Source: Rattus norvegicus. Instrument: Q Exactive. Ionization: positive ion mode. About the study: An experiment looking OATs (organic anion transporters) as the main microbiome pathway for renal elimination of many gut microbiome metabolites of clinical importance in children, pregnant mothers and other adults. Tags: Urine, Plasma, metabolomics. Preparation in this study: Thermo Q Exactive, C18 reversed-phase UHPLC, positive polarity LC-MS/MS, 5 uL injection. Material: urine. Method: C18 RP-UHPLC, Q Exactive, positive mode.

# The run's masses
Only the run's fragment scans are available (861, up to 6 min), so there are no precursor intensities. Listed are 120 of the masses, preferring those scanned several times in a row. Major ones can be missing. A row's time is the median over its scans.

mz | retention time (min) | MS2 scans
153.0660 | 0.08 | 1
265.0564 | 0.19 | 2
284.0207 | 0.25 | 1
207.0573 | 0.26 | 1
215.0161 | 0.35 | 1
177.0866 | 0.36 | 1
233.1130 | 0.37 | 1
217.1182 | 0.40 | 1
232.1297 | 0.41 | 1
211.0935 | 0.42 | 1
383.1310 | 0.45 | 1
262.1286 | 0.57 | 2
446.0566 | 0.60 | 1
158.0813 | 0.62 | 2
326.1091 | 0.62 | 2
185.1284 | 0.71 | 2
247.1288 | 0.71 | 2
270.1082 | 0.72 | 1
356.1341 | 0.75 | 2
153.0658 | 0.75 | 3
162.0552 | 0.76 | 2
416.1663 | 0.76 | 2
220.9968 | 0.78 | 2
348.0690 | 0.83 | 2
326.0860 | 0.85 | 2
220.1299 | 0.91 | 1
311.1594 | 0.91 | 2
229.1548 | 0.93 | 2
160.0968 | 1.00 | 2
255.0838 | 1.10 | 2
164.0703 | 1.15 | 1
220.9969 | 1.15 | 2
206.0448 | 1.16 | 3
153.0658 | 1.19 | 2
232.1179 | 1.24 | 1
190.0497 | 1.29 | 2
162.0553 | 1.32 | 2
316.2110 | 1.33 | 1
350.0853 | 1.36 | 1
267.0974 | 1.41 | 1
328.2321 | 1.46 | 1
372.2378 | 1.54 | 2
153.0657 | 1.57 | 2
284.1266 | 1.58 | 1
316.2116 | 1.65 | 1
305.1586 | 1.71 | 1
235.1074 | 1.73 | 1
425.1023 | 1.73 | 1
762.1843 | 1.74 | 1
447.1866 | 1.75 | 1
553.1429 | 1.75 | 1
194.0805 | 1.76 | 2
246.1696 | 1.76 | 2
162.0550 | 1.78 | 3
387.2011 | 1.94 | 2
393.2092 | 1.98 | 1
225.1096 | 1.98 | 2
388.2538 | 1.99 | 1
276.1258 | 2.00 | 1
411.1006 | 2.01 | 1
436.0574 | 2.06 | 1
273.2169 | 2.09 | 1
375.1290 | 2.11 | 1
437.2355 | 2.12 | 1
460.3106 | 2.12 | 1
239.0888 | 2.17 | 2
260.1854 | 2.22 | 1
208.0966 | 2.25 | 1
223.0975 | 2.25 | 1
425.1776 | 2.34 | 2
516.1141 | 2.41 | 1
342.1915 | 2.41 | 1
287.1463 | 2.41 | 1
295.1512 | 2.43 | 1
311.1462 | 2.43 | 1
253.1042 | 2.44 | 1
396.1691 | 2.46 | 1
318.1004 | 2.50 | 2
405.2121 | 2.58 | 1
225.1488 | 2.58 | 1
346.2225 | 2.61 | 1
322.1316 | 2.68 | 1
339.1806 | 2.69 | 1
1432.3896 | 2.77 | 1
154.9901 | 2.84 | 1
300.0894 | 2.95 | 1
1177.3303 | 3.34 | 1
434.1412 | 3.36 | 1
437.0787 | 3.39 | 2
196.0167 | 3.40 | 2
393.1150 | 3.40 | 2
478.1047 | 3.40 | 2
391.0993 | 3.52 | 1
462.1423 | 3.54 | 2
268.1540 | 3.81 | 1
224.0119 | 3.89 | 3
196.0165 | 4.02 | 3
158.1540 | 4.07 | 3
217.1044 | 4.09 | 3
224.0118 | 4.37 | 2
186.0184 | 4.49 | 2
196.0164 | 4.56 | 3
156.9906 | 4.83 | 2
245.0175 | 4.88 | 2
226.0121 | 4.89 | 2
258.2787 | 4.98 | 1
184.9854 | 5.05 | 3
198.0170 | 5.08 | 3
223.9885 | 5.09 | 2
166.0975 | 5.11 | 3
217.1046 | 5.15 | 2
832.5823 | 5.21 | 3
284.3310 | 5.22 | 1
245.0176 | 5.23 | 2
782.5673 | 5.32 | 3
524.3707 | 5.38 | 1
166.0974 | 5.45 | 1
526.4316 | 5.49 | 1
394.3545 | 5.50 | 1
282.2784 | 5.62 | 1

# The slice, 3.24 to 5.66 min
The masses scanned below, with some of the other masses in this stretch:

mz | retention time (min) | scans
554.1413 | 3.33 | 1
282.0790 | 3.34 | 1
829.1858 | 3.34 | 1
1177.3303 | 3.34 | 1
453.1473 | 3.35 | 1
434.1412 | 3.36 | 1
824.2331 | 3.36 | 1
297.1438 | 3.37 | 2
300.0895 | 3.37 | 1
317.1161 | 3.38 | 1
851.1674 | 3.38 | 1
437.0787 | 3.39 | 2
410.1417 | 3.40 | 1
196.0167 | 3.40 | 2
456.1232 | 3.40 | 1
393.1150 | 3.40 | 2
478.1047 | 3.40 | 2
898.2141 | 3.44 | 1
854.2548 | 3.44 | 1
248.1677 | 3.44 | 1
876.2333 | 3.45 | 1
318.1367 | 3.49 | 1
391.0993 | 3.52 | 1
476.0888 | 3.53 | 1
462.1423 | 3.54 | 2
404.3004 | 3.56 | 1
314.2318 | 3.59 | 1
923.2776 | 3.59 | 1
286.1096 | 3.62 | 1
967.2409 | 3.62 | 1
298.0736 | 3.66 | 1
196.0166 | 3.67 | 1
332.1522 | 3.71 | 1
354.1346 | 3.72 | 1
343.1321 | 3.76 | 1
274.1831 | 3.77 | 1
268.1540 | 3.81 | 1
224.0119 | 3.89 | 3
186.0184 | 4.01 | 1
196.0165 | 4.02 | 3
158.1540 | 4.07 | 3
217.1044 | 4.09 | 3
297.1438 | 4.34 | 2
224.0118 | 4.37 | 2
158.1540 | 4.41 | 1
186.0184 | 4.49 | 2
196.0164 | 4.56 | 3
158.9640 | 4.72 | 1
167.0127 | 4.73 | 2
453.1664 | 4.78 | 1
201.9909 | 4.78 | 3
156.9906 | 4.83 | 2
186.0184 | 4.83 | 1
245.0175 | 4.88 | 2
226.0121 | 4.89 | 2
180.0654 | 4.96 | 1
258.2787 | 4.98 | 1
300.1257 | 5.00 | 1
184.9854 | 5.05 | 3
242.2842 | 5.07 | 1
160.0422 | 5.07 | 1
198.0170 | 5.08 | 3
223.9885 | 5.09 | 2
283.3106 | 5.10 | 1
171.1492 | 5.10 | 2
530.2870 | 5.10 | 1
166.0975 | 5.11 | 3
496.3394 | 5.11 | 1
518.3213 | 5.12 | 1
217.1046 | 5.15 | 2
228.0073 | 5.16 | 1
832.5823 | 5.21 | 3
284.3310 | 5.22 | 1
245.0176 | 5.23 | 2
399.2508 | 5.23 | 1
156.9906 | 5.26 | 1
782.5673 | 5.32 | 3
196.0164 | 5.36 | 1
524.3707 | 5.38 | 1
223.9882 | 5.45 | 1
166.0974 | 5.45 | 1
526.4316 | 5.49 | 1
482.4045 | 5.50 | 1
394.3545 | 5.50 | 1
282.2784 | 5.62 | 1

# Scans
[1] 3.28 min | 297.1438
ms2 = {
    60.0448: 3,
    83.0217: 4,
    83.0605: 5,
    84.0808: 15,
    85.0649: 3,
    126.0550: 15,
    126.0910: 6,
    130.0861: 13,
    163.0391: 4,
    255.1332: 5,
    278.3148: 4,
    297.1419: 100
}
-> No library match. Ranked ion formulas (unconfirmed): C14H21N2O5+ 0.76. The first would be C14H20N2O5 as [M+H]+. If C14H21N2O5+: peaks explained: 255.1332 C12H19N2O4+, 163.0391 C9H7O3+, 130.0861 C6H12NO2+, 126.0910 C7H12NO+, 126.0550 C6H8NO2+, 85.0649 C5H9O+, 84.0808 C5H10N+, 83.0605 C4H7N2+, 60.0448 C2H6NO+. Mass differences fit C2H2O to 255.1332.

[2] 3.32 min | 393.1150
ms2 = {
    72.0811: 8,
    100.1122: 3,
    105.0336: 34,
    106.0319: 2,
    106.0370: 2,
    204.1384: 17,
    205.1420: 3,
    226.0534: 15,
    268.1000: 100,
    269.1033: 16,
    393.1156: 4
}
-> Likely formula C15H24N2O6S2 ([M+H]+, ion C15H25N2O6S2+). (p = 0.97). Class: Benzene and substituted derivatives.
Peak formulas, by exact mass: 72.0811 C4H10N+ | 105.0336 C7H5O+ | 204.1384 C13H18NO+ | 226.0534 C10H12NO3S+ | 268.1000 C13H18NO3S+ | 393.1156 C15H25N2O6S2+ (precursor)
Structure candidates for C15H24N2O6S2 [M+H]+, most likely first: CCCN(CCC)S(=O)(=O)c1ccc(C(=O)NCCS(=O)(=O)O)cc1 (in silico), p=0.23 | other, p=0.77

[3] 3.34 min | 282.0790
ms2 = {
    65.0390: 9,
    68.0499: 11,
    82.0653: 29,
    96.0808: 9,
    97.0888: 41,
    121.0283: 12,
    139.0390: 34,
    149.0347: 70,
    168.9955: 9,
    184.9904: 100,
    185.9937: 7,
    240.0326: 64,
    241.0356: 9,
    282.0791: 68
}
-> Composition C13H16NO4S+; not identified further. (p = 0.99). Class: Benzene and substituted derivatives.
Peak formulas, by exact mass: 65.0390 C5H5+ | 68.0499 C4H6N+ | 82.0653 C5H8N+ | 96.0808 C6H10N+ | 121.0283 C7H5O2+ | 139.0390 C7H7O3+ | 168.9955 C7H5O3S+ | 184.9904 C7H5O4S+ loss of C6H11N | 240.0326 C10H10NO4S+ loss of C3H6 | 282.0791 C13H16NO4S+ (precursor)

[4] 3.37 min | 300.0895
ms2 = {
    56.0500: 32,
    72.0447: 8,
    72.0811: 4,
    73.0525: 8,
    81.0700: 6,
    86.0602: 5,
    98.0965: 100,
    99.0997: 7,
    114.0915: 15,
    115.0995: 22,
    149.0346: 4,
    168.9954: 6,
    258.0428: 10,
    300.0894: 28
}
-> Ion formula probably C13H18NO5S+. Another ion of the same compound would help confirm this. (p = 0.89).
Peak formulas, by exact mass: 56.0500 C3H6N+ | 72.0447 C3H6NO+ | 72.0811 C4H10N+ | 81.0700 C6H9+ | 86.0602 C4H8NO+ | 98.0965 C6H12N+ | 114.0915 C6H12NO+ | 168.9954 C7H5O3S+ | 258.0428 C10H12NO5S+ loss of C3H6 | 300.0894 C13H18NO5S+ (precursor)

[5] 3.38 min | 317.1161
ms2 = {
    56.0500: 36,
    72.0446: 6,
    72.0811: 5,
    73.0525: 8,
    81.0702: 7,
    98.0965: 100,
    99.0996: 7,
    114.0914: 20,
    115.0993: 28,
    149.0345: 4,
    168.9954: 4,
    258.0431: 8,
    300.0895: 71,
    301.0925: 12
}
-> Likely formula C13H17NO5S ([M+NH4]+, ion C13H21N2O5S+). (p = 0.91). Class: Benzene and substituted derivatives.
Peak formulas, by exact mass: 56.0500 C3H6N+ | 72.0446 C3H6NO+ | 72.0811 C4H10N+ | 81.0702 C6H9+ | 98.0965 C6H12N+ | 114.0914 C6H12NO+ | 168.9954 C7H5O3S+ | 258.0431 C10H12NO5S+ loss of C3H9N | 300.0895 C13H18NO5S+ loss of NH3
Structure candidates for C13H17NO5S [M+NH4]+, most likely first: 4-[2-oxopropyl(propyl)sulfamoyl]benzoic acid, CCCN(CC(C)=O)S(=O)(=O)c1ccc(C(=O)O)cc1, p=0.33 | other, p=0.67

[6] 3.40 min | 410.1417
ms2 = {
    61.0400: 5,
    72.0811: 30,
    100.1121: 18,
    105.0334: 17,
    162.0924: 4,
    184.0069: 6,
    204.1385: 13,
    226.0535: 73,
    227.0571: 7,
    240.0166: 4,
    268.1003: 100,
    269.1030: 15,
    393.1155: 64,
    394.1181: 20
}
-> Elutes with scan 2, and together they fit one molecule, C15H24N2O6S2, as [M+H]+ there and [M+NH4]+ here. The ion is then C15H28N3O6S2+.
Peak formulas, by exact mass: 72.0811 C4H10N+ | 100.1121 C6H14N+ | 105.0334 C7H5O+ | 184.0069 C7H6NO3S+ | 204.1385 C13H18NO+ | 226.0535 C10H12NO3S+ | 268.1003 C13H18NO3S+ | 393.1155 C15H25N2O6S2+ loss of NH3
Structure candidates for C15H24N2O6S2 [M+NH4]+, most likely first: CCCN(CCC)S(=O)(=O)c1ccc(C(=O)NCCS(=O)(=O)O)cc1 (in silico), p=0.20 | other, p=0.80

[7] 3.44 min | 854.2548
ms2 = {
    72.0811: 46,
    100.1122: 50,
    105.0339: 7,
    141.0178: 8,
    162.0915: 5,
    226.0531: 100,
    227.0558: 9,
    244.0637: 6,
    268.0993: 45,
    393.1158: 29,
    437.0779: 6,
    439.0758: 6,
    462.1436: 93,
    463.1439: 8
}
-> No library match. Formula: undetermined. Fragments with one fitting formula: 100.1122 C6H14N+, 72.0811 C4H10N+.

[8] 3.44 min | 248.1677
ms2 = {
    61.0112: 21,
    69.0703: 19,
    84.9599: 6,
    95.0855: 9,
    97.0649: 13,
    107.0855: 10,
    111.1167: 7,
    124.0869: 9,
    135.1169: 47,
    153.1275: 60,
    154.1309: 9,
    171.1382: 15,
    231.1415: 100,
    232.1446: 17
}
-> Composition C12H26NO2S+; not identified further. (p = 0.98).
Peak formulas, by exact mass: 61.0112 C2H5S+ | 69.0703 C5H9+ | 95.0855 C7H11+ | 97.0649 C6H9O+ | 107.0855 C8H11+ | 111.1167 C8H15+ | 135.1169 C10H15+ | 153.1275 C10H17O+ | 171.1382 C10H19O2+ loss of C2H7NS | 231.1415 C12H23O2S+ loss of NH3

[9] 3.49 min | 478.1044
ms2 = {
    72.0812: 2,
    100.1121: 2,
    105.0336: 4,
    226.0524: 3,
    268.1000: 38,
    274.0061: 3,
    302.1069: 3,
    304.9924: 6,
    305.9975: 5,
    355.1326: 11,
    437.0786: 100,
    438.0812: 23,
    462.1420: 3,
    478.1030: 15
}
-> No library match. Ranked ion formulas (unconfirmed): C22H19F3N3O4S+ 0.53.

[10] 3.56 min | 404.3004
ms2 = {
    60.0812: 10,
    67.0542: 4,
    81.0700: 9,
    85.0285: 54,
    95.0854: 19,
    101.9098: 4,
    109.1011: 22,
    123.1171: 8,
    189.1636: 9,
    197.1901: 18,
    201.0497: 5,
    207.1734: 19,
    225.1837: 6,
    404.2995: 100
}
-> [M+H]+ of CAR 14:0;O2, C21H41NO6 (rule-based lipid annotation). The places of the oxygens and of any double bond are not determined.
Peak formulas, by exact mass: 60.0812 C3H10N+ | 67.0542 C5H7+ | 81.0700 C6H9+ | 85.0285 C4H5O2+ | 95.0854 C7H11+ | 109.1011 C8H13+ | 123.1171 C9H15+ | 189.1636 C14H21+ | 197.1901 C13H25O+ | 207.1734 C14H23O+ | 404.2995 C21H42NO6+ (precursor)

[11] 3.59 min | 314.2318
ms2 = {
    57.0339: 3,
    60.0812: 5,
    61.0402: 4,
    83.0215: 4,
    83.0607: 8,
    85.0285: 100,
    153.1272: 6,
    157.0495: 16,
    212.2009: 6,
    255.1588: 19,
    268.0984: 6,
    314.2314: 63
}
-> [M+H]+ of CAR 10:1, C17H31NO4 (rule-based lipid annotation). Double-bond position and branching are not determined.
Peak formulas, by exact mass: 60.0812 C3H10N+ | 85.0285 C4H5O2+ | 153.1272 C10H17O+ | 157.0495 C7H9O4+ | 212.2009 C13H26NO+ | 255.1588 C14H23O4+ loss of C3H9N | 314.2314 C17H32NO4+ (precursor)

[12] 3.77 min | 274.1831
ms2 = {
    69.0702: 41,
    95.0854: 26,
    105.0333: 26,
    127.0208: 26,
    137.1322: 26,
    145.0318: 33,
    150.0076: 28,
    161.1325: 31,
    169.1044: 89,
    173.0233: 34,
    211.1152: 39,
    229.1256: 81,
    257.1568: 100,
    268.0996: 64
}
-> Composition C14H28NO2S+; not identified further. (p = 0.93).
Peak formulas, by exact mass: 69.0702 C5H9+ | 95.0854 C7H11+ | 105.0333 C7H5O+ | 127.0208 C6H7OS+ | 137.1322 C10H17+ | 145.0318 C6H9O2S+ | 161.1325 C12H17+ | 169.1044 C10H17S+ | 211.1152 C12H19OS+ | 229.1256 C12H21O2S+ loss of C2H7N | 257.1568 C14H25O2S+ loss of NH3

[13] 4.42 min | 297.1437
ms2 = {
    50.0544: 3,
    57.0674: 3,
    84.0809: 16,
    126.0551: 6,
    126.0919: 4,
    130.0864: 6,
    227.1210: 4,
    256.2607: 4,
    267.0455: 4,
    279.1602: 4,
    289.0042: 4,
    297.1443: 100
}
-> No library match. Ranked ion formulas (unconfirmed): C14H21N2O5+ 0.29. Fragments with one fitting formula: 130.0864 C6H12NO2+, 126.0919 C7H12NO+, 126.0551 C6H8NO2+, 84.0809 C5H10N+. Commonly read as 84.0809 (lysine or pipecolate immonium), though other structures fit.

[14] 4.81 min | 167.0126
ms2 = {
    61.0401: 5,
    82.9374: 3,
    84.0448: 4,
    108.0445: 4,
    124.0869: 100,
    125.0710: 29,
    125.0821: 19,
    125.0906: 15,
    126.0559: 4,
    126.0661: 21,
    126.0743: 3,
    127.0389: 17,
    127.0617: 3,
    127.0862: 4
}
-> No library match. Formula: undetermined.

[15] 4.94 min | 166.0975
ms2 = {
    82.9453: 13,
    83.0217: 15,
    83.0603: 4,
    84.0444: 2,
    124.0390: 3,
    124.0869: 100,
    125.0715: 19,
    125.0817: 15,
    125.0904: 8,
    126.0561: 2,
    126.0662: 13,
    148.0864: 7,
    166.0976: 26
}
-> Ion formula probably C8H12N3O+. The call may need more than this one scan. (p = 0.82).
Peak formulas, by exact mass: 124.0869 C6H10N3+ loss of C2H2O | 125.0715 C6H9N2O+ loss of C2H3N | 126.0662 C5H8N3O+ loss of C3H4 | 148.0864 C8H10N3+ loss of H2O | 166.0976 C8H12N3O+ (precursor)

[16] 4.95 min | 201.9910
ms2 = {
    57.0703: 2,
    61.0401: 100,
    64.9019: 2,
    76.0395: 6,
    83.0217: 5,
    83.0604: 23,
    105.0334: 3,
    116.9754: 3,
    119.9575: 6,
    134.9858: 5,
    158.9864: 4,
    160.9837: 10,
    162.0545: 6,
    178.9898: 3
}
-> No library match. Formula: undetermined.

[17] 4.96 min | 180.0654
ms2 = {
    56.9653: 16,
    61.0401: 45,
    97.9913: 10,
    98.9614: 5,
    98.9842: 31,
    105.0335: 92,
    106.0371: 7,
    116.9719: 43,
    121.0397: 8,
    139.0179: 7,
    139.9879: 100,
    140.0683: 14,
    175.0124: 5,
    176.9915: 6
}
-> Composition C9H10NO3+; not identified further. Much of the strong signal is not assigned to this ion.

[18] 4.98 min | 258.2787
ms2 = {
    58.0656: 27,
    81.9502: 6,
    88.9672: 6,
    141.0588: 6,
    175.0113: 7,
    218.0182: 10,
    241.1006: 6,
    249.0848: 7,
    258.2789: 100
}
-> Ion formula probably C16H36NO+.

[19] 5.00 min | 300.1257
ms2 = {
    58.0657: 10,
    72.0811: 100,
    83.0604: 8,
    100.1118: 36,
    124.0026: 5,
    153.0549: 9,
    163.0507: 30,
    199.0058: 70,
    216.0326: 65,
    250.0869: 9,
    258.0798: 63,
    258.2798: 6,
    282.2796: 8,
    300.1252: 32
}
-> [M+H]+ of C14H21NO4S; a weak lead is methyl 4-(dipropylsulfamoyl)benzoate, CCCN(CCC)S(=O)(=O)c1ccc(C(=O)OC)cc1 or something close to it. (p = 0.52). Class: Benzene and substituted derivatives.
Peak formulas, by exact mass: 58.0657 C3H8N+ | 72.0811 C4H10N+ | 100.1118 C6H14N+ | 153.0549 C8H9O3+ | 199.0058 C8H7O4S+ | 216.0326 C8H10NO4S+ loss of C6H12 | 258.0798 C11H16NO4S+ loss of C3H6 | 300.1252 C14H22NO4S+ (precursor)
Structure candidates for C14H21NO4S [M+H]+, most likely first: methyl 4-(dipropylsulfamoyl)benzoate, CCCN(CCC)S(=O)(=O)c1ccc(C(=O)OC)cc1, p=0.39 | other, p=0.61

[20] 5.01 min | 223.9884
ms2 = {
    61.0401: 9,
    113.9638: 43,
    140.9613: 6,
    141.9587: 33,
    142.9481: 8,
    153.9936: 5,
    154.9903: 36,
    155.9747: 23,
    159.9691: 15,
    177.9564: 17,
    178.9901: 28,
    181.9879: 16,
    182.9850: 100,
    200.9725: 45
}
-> Reads as inorganic or metal-containing ion. (p = 0.80)

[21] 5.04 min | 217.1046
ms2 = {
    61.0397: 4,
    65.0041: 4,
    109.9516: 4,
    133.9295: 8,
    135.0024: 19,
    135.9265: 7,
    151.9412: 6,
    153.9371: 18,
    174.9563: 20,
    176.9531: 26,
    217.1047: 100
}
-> Reads as inorganic or metal-containing ion. (p = 0.80)

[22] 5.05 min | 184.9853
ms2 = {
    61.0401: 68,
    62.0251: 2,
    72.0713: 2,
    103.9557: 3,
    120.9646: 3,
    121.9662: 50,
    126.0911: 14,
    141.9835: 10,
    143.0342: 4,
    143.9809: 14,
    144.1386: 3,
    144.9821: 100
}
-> Reads as inorganic or metal-containing ion. (p = 0.80)

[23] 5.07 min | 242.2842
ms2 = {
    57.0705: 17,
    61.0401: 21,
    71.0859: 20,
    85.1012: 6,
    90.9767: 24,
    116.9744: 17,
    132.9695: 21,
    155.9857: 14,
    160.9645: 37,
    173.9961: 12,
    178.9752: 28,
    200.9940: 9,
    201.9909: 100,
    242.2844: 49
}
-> Composition C16H36N+; not identified further. Much of the strong signal is not assigned to this ion.

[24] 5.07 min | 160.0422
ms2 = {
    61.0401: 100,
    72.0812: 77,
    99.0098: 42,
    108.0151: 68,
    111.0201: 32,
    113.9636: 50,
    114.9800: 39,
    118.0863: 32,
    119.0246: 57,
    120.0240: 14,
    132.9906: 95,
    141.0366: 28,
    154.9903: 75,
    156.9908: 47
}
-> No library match. Formula: undetermined. Fragments with one fitting formula: 72.0812 C4H10N+.

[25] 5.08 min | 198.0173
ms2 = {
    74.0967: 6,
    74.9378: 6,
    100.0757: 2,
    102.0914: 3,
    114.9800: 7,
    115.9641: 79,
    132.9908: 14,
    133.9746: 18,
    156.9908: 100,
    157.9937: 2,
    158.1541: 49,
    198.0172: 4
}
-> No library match. Formula: undetermined.

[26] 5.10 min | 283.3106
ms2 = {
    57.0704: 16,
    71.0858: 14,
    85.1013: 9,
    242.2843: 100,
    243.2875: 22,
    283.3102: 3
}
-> Ion formula probably C18H39N2+. Another ion of the same compound would help confirm this. (p = 0.89).
Peak formulas, by exact mass: 57.0704 C4H9+ | 71.0858 C5H11+ | 85.1013 C6H13+ | 242.2843 C16H36N+ loss of C2H3N | 283.3102 C18H39N2+ (precursor)

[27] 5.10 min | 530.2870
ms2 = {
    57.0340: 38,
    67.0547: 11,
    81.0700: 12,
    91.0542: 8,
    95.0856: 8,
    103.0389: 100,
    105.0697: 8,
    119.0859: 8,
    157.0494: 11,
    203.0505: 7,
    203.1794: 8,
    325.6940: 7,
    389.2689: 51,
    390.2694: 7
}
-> Composition C26H45NO8P+; not identified further. (p = 0.92). Class: Glycerophospholipids.
Peak formulas, by exact mass: 57.0340 C3H5O+ | 67.0547 C5H7+ | 81.0700 C6H9+ | 91.0542 C7H7+ | 95.0856 C7H11+ | 103.0389 C4H7O3+ | 105.0697 C8H9+ | 119.0859 C9H11+ | 157.0494 C7H9O4+ | 203.1794 C15H23+ | 389.2689 C24H37O4+

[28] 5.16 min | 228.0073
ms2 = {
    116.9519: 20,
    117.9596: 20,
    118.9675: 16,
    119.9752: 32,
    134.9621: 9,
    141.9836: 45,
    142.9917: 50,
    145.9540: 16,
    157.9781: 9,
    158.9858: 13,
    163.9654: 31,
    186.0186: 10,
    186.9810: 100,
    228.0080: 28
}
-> Reads as inorganic or metal-containing ion. (p = 0.80)

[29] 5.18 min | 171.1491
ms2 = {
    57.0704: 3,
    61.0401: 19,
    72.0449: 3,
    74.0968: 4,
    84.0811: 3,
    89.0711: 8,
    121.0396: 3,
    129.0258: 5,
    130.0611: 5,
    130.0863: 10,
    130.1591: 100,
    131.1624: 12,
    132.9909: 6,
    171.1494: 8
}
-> Ion formula probably C9H19N2O+. The call may need more than this one scan. Much of the strong signal is not assigned to this ion.

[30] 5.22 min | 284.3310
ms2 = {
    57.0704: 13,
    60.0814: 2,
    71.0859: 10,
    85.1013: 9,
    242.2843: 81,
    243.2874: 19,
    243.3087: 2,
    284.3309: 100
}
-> Composition C19H42N+; not identified further. (p = 1.00). Class: Organonitrogen compounds.
Peak formulas, by exact mass: 57.0704 C4H9+ | 71.0859 C5H11+ | 85.1013 C6H13+ | 242.2843 C16H36N+ loss of C3H6 | 284.3309 C19H42N+ (precursor)

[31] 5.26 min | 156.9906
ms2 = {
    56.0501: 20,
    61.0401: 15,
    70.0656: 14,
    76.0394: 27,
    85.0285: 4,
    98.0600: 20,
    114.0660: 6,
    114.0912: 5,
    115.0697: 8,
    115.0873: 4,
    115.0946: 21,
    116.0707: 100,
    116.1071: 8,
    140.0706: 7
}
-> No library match. Formula: undetermined.

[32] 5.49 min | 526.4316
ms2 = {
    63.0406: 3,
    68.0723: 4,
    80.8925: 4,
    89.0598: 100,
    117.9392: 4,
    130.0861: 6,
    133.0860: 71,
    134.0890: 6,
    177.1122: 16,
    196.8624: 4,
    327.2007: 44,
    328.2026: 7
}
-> Likely formula C27H56O8 ([M+NH4]+, ion C27H60NO8+). (p = 0.97). Class: Organooxygen compounds.
Peak formulas, by exact mass: 327.2007 C14H31O8+
Structure candidates for C27H56O8 [M+NH4]+, most likely first: CCCCCCCCCCCCCOCCOCCOCCOCCOCCOCCOCCO, p=0.19 | CCCCCCCCCCCC(C)OCCOCCOCCOCCOCCOCCOCCO (in silico), p=0.10 | other, p=0.71

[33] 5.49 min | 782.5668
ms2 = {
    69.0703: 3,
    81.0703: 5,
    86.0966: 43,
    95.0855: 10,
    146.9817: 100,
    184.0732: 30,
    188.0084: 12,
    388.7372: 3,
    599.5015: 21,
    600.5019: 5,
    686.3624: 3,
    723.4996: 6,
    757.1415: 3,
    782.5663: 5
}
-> [M+Na]+ of PC 34:1, C42H82NO8P. (p = 0.90).
Peak formulas, by exact mass: 81.0703 C6H9+ | 86.0966 C5H12N+ | 95.0855 C7H11+ | 146.9817 C2H5NaO4P+ | 188.0084 C4H8NNaO4P+ | 782.5663 C42H82NNaO8P+ (precursor)

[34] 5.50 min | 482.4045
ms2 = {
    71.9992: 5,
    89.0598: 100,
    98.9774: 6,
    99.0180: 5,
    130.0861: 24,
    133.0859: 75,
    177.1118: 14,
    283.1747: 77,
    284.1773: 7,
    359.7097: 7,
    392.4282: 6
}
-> Composition C25H56NO7+; not identified further. (p = 0.98). Class: Organooxygen compounds.
Peak formulas, by exact mass: 283.1747 C12H27O7+

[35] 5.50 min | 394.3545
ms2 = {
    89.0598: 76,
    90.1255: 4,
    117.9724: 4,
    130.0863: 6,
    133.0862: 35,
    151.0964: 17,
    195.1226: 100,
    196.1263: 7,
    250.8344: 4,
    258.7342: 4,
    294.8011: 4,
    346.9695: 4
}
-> Likely formula C21H44O5 ([M+NH4]+, ion C21H48NO5+). (p = 0.97). Class: Organooxygen compounds.
Peak formulas, by exact mass: 151.0964 C6H15O4+ | 195.1226 C8H19O5+
Structure candidates for C21H44O5 [M+NH4]+, most likely first: 2-[2-[2-(2-tridecoxyethoxy)ethoxy]ethoxy]ethanol, CCCCCCCCCCCCCOCCOCCOCCOCCO, p=0.13 | 2-[2-[2-(2-tridecan-7-yloxyethoxy)ethoxy]ethoxy]ethanol, CCCCCCC(CCCCCC)OCCOCCOCCOCCO, p=0.06 | CCCCCCCCCCCC(C)OCCOCCOCCOCCO (in silico), p=0.04 | other, p=0.77

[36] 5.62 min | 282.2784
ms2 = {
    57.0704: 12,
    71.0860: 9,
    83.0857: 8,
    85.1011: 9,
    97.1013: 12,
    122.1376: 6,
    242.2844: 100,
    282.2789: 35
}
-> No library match. Ranked ion formulas (unconfirmed): C18H36NO+ 0.84. The first would be C18H35NO as [M+H]+. If C18H36NO+: assigned ions: 97.1013 C7H13+, 85.1011 C6H13+, 83.0857 C6H11+, 71.0860 C5H11+, 57.0704 C4H9+.

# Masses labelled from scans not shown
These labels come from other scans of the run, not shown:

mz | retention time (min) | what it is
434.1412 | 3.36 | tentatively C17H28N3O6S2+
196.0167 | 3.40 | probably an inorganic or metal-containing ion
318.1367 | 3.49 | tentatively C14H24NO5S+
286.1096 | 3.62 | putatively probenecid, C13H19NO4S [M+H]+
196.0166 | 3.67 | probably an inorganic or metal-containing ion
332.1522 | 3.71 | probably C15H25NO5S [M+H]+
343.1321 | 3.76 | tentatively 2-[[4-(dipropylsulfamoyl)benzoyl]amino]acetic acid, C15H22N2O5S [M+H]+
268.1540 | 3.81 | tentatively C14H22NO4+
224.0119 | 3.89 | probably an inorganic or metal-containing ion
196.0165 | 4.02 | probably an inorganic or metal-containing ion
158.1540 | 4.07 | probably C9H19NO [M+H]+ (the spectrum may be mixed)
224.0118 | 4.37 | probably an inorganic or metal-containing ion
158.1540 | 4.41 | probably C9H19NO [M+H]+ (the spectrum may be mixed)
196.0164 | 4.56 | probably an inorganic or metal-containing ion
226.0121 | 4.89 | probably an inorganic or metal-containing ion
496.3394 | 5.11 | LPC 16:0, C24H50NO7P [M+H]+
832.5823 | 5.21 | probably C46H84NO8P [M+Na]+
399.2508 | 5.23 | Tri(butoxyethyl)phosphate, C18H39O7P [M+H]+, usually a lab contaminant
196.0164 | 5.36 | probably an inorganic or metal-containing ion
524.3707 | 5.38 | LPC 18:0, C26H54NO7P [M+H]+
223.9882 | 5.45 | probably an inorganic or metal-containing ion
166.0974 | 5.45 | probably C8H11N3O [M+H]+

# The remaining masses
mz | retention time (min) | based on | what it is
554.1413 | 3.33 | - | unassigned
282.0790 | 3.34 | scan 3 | C13H16NO4S+
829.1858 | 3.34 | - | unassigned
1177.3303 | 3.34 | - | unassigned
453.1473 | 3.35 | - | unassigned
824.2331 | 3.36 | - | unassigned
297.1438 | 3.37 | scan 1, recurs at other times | unassigned (perhaps background, or a peak's tail)
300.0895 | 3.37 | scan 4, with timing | probably [M+H]+ of the molecule that gives 317.1161 (C13H17NO5S)
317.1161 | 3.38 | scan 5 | probably C13H17NO5S [M+NH4]+
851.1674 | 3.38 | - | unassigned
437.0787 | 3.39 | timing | probably [M+2Na-H]+ of the molecule that gives 393.1150 (C15H24N2O6S2)
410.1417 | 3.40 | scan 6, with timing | probably [M+NH4]+ of the molecule that gives 393.1150 (C15H24N2O6S2)
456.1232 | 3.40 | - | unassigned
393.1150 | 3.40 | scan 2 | probably C15H24N2O6S2 [M+H]+
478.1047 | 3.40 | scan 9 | unassigned
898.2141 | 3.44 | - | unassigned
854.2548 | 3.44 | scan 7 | unassigned
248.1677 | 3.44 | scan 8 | C12H26NO2S+
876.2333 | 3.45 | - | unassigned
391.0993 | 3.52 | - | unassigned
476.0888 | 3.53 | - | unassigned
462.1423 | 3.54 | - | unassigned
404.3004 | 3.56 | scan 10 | CAR 14:0;O2, C21H41NO6 [M+H]+
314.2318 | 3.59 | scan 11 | CAR 10:1, C17H31NO4 [M+H]+
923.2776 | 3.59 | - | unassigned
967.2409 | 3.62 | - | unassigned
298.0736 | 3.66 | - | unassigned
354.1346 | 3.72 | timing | probably [M+Na]+ of the molecule that gives 332.1522 (C15H25NO5S)
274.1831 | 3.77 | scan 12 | C14H28NO2S+
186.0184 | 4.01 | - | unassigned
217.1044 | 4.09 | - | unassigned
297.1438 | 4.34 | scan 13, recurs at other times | unassigned (perhaps background, or a peak's tail)
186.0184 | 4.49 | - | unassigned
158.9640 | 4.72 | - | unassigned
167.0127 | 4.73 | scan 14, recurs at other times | unassigned (perhaps background, or a peak's tail)
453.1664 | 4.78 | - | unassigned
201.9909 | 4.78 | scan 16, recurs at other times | unassigned (perhaps background, or a peak's tail)
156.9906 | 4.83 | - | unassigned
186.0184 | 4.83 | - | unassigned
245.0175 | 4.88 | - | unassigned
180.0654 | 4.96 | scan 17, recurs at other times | probably C9H10NO3+ (the spectrum may be mixed) (perhaps background, or a peak's tail)
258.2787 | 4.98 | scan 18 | tentatively C16H36NO+
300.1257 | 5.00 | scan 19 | tentatively methyl 4-(dipropylsulfamoyl)benzoate or an isomer, C14H21NO4S [M+H]+
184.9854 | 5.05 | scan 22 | probably an inorganic or metal-containing ion
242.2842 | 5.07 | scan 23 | probably C16H36N+ (the spectrum may be mixed)
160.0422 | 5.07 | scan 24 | unassigned
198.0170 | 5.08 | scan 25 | unassigned
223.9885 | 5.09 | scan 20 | probably an inorganic or metal-containing ion
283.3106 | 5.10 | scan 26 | tentatively C18H39N2+
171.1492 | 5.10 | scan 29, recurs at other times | tentatively C9H19N2O+ (the spectrum may be mixed) (perhaps background, or a peak's tail)
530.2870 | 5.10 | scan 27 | C26H45NO8P+
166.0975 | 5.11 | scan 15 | tentatively C8H12N3O+
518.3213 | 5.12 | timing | probably [M+Na]+ of the molecule that gives 496.3394 (LPC 16:0)
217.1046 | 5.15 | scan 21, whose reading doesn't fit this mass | unassigned
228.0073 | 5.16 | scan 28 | probably an inorganic or metal-containing ion
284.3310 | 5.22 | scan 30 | C19H42N+
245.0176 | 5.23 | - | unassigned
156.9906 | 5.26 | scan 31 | unassigned
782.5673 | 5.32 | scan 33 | PC 34:1, C42H82NO8P [M+Na]+
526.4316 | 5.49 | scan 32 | probably C27H56O8 [M+NH4]+
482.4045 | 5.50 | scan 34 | C25H56NO7+
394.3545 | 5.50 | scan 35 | probably C21H44O5 [M+NH4]+
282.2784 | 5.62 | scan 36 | unassigned

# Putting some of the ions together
- At 3.38 min, 2 masses probably come from one molecule, C13H17NO5S: 317.1161 [M+NH4]+ and 300.0895 [M+H]+.
- At 3.40 min, 3 masses probably come from one molecule, C15H24N2O6S2: 393.1150 [M+H]+, 410.1417 [M+NH4]+ and 437.0787 [M+2Na-H]+.
- At 3.71 min, 2 masses probably come from one molecule, C15H25NO5S: 332.1522 [M+H]+ and 354.1346 [M+Na]+.
- At 5.11 min, 2 masses probably come from one molecule, LPC 16:0 (C24H50NO7P): 496.3394 [M+H]+ and 518.3213 [M+Na]+.